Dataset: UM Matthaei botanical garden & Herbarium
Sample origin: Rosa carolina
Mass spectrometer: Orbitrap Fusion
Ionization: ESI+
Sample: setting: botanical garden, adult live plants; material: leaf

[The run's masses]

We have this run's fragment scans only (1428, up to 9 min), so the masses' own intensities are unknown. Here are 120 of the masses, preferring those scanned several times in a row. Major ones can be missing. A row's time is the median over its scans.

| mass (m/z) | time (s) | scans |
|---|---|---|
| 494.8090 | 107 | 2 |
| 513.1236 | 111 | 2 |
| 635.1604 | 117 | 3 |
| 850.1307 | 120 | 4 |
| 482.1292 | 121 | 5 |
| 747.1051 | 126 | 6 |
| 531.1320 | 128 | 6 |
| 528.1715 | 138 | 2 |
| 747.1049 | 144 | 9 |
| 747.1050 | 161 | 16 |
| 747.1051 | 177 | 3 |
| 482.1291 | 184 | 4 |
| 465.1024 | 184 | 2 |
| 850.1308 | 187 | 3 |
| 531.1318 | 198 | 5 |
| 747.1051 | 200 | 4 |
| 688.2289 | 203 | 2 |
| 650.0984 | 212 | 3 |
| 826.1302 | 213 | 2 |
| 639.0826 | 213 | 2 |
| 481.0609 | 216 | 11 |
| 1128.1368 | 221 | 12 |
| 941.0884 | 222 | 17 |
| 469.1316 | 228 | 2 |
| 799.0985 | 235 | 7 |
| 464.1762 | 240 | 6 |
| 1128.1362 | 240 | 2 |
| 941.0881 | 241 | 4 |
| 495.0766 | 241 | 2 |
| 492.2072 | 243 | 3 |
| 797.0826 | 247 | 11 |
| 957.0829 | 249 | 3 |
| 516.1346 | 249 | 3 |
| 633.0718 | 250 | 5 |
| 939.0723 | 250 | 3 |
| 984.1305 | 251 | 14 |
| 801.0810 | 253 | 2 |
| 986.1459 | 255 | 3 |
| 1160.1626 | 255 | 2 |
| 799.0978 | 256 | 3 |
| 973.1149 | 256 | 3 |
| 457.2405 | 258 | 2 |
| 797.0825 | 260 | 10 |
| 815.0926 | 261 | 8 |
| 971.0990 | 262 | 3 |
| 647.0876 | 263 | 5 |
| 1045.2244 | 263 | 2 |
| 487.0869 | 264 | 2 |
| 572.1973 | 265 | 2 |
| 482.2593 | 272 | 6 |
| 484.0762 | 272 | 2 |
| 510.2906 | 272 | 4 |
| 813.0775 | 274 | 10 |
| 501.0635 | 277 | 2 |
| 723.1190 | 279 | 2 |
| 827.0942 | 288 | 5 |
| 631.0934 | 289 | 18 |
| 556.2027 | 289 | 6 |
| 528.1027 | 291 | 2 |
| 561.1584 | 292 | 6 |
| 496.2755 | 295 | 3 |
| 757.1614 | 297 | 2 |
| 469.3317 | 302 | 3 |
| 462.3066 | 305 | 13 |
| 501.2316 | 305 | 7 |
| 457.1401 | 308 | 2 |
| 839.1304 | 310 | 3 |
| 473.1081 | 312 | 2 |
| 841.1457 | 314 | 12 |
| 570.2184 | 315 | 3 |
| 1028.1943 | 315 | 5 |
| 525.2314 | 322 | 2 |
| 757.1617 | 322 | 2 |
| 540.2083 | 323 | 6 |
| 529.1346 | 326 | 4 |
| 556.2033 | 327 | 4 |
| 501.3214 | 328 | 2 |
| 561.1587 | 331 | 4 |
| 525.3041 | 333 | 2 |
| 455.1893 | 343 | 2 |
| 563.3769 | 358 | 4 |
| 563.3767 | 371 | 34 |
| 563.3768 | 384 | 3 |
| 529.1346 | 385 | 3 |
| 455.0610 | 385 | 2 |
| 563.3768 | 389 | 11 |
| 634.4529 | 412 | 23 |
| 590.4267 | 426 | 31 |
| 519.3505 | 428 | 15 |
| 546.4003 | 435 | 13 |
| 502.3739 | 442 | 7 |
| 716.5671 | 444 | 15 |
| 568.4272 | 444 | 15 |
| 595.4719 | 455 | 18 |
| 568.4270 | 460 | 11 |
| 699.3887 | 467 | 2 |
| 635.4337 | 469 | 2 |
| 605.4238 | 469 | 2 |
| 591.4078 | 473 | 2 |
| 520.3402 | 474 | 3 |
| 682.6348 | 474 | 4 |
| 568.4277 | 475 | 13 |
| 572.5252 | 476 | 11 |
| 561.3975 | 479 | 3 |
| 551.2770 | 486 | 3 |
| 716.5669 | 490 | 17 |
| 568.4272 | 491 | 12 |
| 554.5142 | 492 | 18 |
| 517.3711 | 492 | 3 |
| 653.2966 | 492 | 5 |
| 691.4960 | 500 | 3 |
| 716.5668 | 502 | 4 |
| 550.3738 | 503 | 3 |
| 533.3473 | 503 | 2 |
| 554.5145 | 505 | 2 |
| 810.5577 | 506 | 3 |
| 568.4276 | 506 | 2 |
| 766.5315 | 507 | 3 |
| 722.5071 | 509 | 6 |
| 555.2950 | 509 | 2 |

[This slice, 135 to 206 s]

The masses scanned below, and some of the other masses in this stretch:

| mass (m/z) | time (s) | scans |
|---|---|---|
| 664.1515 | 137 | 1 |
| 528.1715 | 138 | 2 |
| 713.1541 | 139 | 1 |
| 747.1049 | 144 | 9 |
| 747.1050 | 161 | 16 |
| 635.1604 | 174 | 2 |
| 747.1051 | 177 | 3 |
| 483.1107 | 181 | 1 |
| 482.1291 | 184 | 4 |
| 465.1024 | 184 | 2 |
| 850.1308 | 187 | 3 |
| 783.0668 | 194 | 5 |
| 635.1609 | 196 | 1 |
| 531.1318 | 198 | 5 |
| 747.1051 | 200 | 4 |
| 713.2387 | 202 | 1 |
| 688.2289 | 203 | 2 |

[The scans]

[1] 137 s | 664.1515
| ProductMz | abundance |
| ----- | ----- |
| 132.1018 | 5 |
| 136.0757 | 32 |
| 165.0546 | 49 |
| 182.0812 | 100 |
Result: Precursor ion composition C29H30NO17+; no structure assigned.
Fragment ions:
m/z 182.0812 C9H12NO3+
m/z 165.0546 C9H9O3+

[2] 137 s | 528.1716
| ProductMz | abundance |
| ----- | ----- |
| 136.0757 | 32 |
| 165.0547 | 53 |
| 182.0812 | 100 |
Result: Precursor ion composition C23H30NO13+; no structure assigned.
Fragment ions:
m/z 182.0812 C9H12NO3+
m/z 165.0547 C9H9O3+

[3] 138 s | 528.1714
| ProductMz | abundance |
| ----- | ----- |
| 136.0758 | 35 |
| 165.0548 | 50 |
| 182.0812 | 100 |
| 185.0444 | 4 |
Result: Tentative formulas, best first: C23H30NO13+ 0.87. Top candidate: [M+NH4]+ of C23H26O13. If C23H30NO13+: fragments: 185.0444 C8H9O5+, 182.0812 C9H12NO3+, 165.0548 C9H9O3+. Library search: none.

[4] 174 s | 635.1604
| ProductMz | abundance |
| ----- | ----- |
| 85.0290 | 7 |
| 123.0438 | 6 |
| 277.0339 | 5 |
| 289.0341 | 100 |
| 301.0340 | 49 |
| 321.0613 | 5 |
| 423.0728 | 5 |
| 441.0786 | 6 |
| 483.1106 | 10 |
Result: C29H31O16+; most likely C29H30O16 as [M+H]+. No structure assigned.
Fragment ions:
m/z 423.0728 C22H15O9+
m/z 321.0613 C15H13O8+
m/z 301.0340 C15H9O7+
m/z 289.0341 C14H9O7+
m/z 277.0339 C13H9O7+
m/z 123.0438 C7H7O2+
m/z 85.0290 C4H5O2+

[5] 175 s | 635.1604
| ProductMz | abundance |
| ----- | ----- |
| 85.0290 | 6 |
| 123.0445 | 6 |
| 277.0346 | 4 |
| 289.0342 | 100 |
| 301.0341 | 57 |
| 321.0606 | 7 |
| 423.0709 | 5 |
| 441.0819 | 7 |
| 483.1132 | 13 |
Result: C29H31O16+; most likely C29H30O16 as [M+H]+. No structure assigned.
Fragment ions:
m/z 483.1132 C21H23O13+
m/z 441.0819 C22H17O10+
m/z 423.0709 C22H15O9+
m/z 321.0606 C15H13O8+
m/z 301.0341 C15H9O7+
m/z 289.0342 C14H9O7+
m/z 277.0346 C13H9O7+
m/z 123.0445 C7H7O2+
m/z 85.0290 C4H5O2+

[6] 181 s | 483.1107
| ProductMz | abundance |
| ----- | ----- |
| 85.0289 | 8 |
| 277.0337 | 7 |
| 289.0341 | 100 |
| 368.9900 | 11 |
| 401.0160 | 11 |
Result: Small ions: 85.0289 C4H5O2+. Tentative formulas, best first: C25H23O8S+ 0.17. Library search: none.

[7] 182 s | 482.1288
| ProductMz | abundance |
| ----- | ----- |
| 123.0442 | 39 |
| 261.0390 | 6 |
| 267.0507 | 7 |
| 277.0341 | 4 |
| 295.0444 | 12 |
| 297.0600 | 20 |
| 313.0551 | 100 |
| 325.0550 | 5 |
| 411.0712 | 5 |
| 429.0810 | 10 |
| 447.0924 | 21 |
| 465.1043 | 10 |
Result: C21H24NO12+; most likely C21H20O12 as [M+NH4]+. No structure assigned. Likely class: Flavonoids.
Fragment ions:
m/z 465.1043 C21H21O12+ loss of NH3
m/z 447.0924 C21H19O11+ loss of H2O + NH3
m/z 429.0810 C21H17O10+ loss of 2 H2O + NH3
m/z 411.0712 C21H15O9+
m/z 325.0550 C14H13O9+
m/z 313.0551 C13H13O9+
m/z 297.0600 C13H13O8+
m/z 295.0444 C13H11O8+
m/z 277.0341 C13H9O7+
m/z 267.0507 C12H11O7+
m/z 261.0390 C13H9O6+
m/z 123.0442 C7H7O2+

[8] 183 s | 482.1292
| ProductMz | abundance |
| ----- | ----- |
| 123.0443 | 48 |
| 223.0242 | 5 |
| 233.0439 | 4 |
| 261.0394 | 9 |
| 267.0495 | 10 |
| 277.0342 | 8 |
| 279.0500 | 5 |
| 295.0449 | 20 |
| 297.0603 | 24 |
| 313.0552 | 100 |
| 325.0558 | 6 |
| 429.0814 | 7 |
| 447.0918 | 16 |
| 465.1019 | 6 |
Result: C21H24NO12+; most likely C21H20O12 as [M+NH4]+. No structure assigned. Likely class: Flavonoids.
Fragment ions:
m/z 465.1019 C21H21O12+ loss of NH3
m/z 447.0918 C21H19O11+ loss of H2O + NH3
m/z 429.0814 C21H17O10+ loss of 2 H2O + NH3
m/z 325.0558 C14H13O9+
m/z 313.0552 C13H13O9+
m/z 297.0603 C13H13O8+
m/z 295.0449 C13H11O8+
m/z 279.0500 C13H11O7+
m/z 277.0342 C13H9O7+
m/z 267.0495 C12H11O7+
m/z 261.0394 C13H9O6+
m/z 233.0439 C12H9O5+
m/z 223.0242 C10H7O6+
m/z 123.0443 C7H7O2+

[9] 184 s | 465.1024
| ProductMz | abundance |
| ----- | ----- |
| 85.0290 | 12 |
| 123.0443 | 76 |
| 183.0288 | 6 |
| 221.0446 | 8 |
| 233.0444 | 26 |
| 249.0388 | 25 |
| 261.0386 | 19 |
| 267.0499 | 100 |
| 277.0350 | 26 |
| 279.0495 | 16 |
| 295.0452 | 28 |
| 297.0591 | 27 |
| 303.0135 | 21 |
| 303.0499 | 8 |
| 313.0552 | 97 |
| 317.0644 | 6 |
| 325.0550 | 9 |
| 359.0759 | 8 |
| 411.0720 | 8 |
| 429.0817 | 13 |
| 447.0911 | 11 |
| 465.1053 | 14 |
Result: Elutes with scan 7, and together they fit one molecule, C21H20O12, as [M+NH4]+ there and [M+H]+ here. The ion is then C21H21O12+.
Fragment ions:
m/z 465.1053 C21H21O12+ (precursor)
m/z 447.0911 C21H19O11+ loss of H2O
m/z 429.0817 C21H17O10+ loss of 2 H2O
m/z 411.0720 C21H15O9+ loss of 3 H2O
m/z 359.0759 C18H15O8+
m/z 325.0550 C14H13O9+
m/z 317.0644 C16H13O7+
m/z 313.0552 C13H13O9+
m/z 303.0499 C15H11O7+
m/z 295.0452 C13H11O8+
m/z 279.0495 C13H11O7+
m/z 277.0350 C13H9O7+
m/z 267.0499 C12H11O7+
m/z 261.0386 C13H9O6+
m/z 249.0388 C12H9O6+
m/z 233.0444 C12H9O5+
m/z 221.0446 C11H9O5+
m/z 183.0288 C8H7O5+
m/z 123.0443 C7H7O2+
m/z 85.0290 C4H5O2+

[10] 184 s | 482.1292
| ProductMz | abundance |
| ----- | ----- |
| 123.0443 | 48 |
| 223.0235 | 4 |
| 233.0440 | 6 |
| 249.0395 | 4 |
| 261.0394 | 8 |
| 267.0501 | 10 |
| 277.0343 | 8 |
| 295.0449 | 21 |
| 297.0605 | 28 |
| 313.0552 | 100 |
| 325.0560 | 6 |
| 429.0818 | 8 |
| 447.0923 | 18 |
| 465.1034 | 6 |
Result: C21H24NO12+; most likely C21H20O12 as [M+NH4]+. No structure assigned. Likely class: Flavonoids.
Fragment ions:
m/z 465.1034 C21H21O12+ loss of NH3
m/z 447.0923 C21H19O11+ loss of H2O + NH3
m/z 429.0818 C21H17O10+ loss of 2 H2O + NH3
m/z 325.0560 C14H13O9+
m/z 313.0552 C13H13O9+
m/z 297.0605 C13H13O8+
m/z 295.0449 C13H11O8+
m/z 277.0343 C13H9O7+
m/z 267.0501 C12H11O7+
m/z 261.0394 C13H9O6+
m/z 249.0395 C12H9O6+
m/z 233.0440 C12H9O5+
m/z 223.0235 C10H7O6+
m/z 123.0443 C7H7O2+

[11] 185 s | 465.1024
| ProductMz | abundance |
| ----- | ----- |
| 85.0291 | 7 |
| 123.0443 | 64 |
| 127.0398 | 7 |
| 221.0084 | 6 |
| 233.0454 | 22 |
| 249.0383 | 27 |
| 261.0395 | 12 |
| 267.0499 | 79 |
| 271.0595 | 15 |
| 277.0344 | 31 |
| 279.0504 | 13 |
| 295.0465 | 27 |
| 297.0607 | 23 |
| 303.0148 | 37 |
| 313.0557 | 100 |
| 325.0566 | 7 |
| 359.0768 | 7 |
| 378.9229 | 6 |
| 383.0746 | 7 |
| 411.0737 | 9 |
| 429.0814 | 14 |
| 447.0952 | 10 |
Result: Appears at about the same time as scan 7, and together they fit one molecule, C21H20O12, as [M+NH4]+ there and [M+H]+ here. The ion is then C21H21O12+.
Fragment ions:
m/z 429.0814 C21H17O10+ loss of 2 H2O
m/z 383.0746 C20H15O8+
m/z 359.0768 C18H15O8+
m/z 325.0566 C14H13O9+
m/z 313.0557 C13H13O9+
m/z 297.0607 C13H13O8+
m/z 295.0465 C13H11O8+
m/z 279.0504 C13H11O7+
m/z 277.0344 C13H9O7+
m/z 271.0595 C15H11O5+
m/z 267.0499 C12H11O7+
m/z 261.0395 C13H9O6+
m/z 249.0383 C12H9O6+
m/z 233.0454 C12H9O5+
m/z 127.0398 C6H7O3+
m/z 123.0443 C7H7O2+
m/z 85.0291 C4H5O2+

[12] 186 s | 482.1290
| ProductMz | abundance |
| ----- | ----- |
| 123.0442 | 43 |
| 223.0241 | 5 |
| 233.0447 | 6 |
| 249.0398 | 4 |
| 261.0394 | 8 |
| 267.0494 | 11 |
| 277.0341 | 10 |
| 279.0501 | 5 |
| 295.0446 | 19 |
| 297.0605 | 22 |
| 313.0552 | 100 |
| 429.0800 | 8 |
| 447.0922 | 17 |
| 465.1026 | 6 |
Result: C21H24NO12+; most likely C21H20O12 as [M+NH4]+. No structure assigned. Likely class: Flavonoids.
Fragment ions:
m/z 465.1026 C21H21O12+ loss of NH3
m/z 447.0922 C21H19O11+ loss of H2O + NH3
m/z 429.0800 C21H17O10+ loss of 2 H2O + NH3
m/z 313.0552 C13H13O9+
m/z 297.0605 C13H13O8+
m/z 295.0446 C13H11O8+
m/z 279.0501 C13H11O7+
m/z 277.0341 C13H9O7+
m/z 267.0494 C12H11O7+
m/z 261.0394 C13H9O6+
m/z 249.0398 C12H9O6+
m/z 233.0447 C12H9O5+
m/z 223.0241 C10H7O6+
m/z 123.0442 C7H7O2+

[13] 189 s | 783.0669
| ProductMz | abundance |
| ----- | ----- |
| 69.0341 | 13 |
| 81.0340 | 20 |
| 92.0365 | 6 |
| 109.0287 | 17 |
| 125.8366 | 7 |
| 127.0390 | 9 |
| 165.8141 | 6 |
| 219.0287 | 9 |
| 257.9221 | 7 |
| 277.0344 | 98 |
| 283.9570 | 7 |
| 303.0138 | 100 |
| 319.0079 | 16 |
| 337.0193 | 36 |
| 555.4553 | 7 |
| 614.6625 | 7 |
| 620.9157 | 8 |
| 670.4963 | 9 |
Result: Composition C34H23O22+; not identified further. Likely class: Tannins.
Fragment ions:
m/z 337.0193 C14H9O10+
m/z 277.0344 C13H9O7+
m/z 219.0287 C11H7O5+
m/z 127.0390 C6H7O3+
m/z 109.0287 C6H5O2+
m/z 81.0340 C5H5O+
m/z 69.0341 C4H5O+

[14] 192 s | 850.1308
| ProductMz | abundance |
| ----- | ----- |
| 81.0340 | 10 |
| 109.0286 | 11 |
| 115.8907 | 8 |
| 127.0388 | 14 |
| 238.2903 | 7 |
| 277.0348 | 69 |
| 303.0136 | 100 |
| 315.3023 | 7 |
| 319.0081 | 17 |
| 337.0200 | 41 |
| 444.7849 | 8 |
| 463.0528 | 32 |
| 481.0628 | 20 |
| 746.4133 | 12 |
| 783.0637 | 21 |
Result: Ion formula probably C35H32NO24+. Likely class: Tannins.
Fragment ions:
m/z 481.0628 C20H17O14+
m/z 463.0528 C20H15O13+
m/z 337.0200 C14H9O10+
m/z 277.0348 C13H9O7+
m/z 127.0388 C6H7O3+
m/z 109.0286 C6H5O2+
m/z 81.0340 C5H5O+

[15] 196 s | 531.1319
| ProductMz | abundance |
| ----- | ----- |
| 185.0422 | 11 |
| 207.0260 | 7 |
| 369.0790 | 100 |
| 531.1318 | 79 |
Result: C20H28NaO15+; most likely C20H28O15 as [M+Na]+. No structure assigned.
Fragment ions:
m/z 531.1318 C20H28NaO15+ (precursor)
m/z 369.0790 C14H18NaO10+
m/z 207.0260 C8H8NaO5+
m/z 185.0422 C6H10NaO5+

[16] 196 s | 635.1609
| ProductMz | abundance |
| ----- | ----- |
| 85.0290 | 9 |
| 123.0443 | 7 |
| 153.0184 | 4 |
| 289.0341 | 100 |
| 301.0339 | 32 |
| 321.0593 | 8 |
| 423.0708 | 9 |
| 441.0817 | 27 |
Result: C29H31O16+; most likely C29H30O16 as [M+H]+. No structure assigned.
Fragment ions:
m/z 441.0817 C22H17O10+
m/z 423.0708 C22H15O9+
m/z 321.0593 C15H13O8+
m/z 301.0339 C15H9O7+
m/z 289.0341 C14H9O7+
m/z 153.0184 C7H5O4+
m/z 123.0443 C7H7O2+
m/z 85.0290 C4H5O2+

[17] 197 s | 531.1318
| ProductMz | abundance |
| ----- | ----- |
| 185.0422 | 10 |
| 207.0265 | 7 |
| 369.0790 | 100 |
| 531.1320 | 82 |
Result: C20H28NaO15+; most likely C20H28O15 as [M+Na]+. No structure assigned.
Fragment ions:
m/z 531.1320 C20H28NaO15+ (precursor)
m/z 369.0790 C14H18NaO10+
m/z 207.0265 C8H8NaO5+
m/z 185.0422 C6H10NaO5+

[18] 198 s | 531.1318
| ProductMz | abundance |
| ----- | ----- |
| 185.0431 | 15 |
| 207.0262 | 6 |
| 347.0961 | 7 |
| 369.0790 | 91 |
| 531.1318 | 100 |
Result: C20H28NaO15+; most likely C20H28O15 as [M+Na]+. No structure assigned.
Fragment ions:
m/z 531.1318 C20H28NaO15+ (precursor)
m/z 369.0790 C14H18NaO10+
m/z 207.0262 C8H8NaO5+
m/z 185.0431 C6H10NaO5+

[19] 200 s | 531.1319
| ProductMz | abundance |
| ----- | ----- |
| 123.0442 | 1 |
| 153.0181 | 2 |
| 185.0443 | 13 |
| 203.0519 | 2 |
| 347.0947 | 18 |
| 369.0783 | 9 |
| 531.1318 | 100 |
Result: C20H28NaO15+; most likely C20H28O15 as [M+Na]+. No structure assigned.
Fragment ions:
m/z 531.1318 C20H28NaO15+ (precursor)
m/z 369.0783 C14H18NaO10+
m/z 347.0947 C12H20NaO10+
m/z 203.0519 C6H12NaO6+
m/z 185.0443 C8H9O5+
m/z 153.0181 C7H5O4+
m/z 123.0442 C7H7O2+

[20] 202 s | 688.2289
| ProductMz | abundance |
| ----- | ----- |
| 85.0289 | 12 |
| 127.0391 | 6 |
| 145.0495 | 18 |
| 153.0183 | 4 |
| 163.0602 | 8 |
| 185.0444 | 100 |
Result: C26H42NO20+; most likely C26H38O20 as [M+NH4]+. No structure assigned. Likely class: Tannins.
Fragment ions:
m/z 185.0444 C8H9O5+
m/z 163.0602 C6H11O5+
m/z 153.0183 C7H5O4+
m/z 145.0495 C6H9O4+
m/z 127.0391 C6H7O3+
m/z 85.0289 C4H5O2+

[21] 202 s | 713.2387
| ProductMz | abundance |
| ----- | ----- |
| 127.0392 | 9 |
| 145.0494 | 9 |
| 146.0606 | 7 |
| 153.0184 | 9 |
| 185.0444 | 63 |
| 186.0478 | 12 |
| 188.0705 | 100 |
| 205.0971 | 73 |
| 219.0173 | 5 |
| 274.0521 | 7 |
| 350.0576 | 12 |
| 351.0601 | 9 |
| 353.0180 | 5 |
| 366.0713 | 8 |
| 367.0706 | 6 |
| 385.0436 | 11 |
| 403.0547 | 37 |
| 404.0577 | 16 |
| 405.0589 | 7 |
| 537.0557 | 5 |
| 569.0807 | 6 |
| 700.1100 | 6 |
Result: Small ions: 127.0392 C6H7O3+. Tentative formulas, best first: C31H41N2O17+ 0.25. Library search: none.

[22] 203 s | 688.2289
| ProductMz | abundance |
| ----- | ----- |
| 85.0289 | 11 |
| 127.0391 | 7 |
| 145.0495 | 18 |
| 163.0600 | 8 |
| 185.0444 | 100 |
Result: C26H42NO20+; most likely C26H38O20 as [M+NH4]+. No structure assigned. Likely class: Tannins.
Fragment ions:
m/z 185.0444 C8H9O5+
m/z 163.0600 C6H11O5+
m/z 145.0495 C6H9O4+
m/z 127.0391 C6H7O3+
m/z 85.0289 C4H5O2+

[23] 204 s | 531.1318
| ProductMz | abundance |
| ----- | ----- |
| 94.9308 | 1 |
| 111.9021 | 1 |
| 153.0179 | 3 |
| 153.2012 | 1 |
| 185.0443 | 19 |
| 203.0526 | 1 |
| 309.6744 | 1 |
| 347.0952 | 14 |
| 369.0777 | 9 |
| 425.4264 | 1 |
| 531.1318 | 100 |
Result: C20H28NaO15+; most likely C20H28O15 as [M+Na]+. No structure assigned.
Fragment ions:
m/z 531.1318 C20H28NaO15+ (precursor)
m/z 369.0777 C14H18NaO10+
m/z 347.0952 C12H20NaO10+
m/z 203.0526 C6H12NaO6+
m/z 185.0443 C8H9O5+
m/z 153.0179 C7H5O4+

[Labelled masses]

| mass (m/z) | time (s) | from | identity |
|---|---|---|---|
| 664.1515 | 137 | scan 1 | C29H30NO17+ |
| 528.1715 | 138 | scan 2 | C23H30NO13+ |
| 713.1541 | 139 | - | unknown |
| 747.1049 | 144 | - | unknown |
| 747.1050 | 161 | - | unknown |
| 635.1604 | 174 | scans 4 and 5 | probably C29H30O16 [M+H]+ |
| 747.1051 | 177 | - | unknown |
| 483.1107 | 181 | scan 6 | unknown |
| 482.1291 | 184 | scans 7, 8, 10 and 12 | probably C21H20O12 [M+NH4]+ |
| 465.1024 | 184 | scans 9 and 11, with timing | probably [M+H]+ of the molecule that gives 482.1291 (C21H20O12) |
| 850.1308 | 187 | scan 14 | tentatively C35H32NO24+ |
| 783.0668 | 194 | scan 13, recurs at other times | C34H23O22+ (perhaps background, or a peak's tail) |
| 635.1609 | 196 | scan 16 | probably C29H30O16 [M+H]+ |
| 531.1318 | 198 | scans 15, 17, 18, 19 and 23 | probably C20H28O15 [M+Na]+ |
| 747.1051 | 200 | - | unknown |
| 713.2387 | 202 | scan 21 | unknown |
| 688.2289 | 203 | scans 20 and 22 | probably C26H38O20 [M+NH4]+ |

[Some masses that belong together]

- At 184 s, 2 masses probably come from one molecule, C21H20O12: 482.1291 [M+NH4]+ and 465.1024 [M+H]+.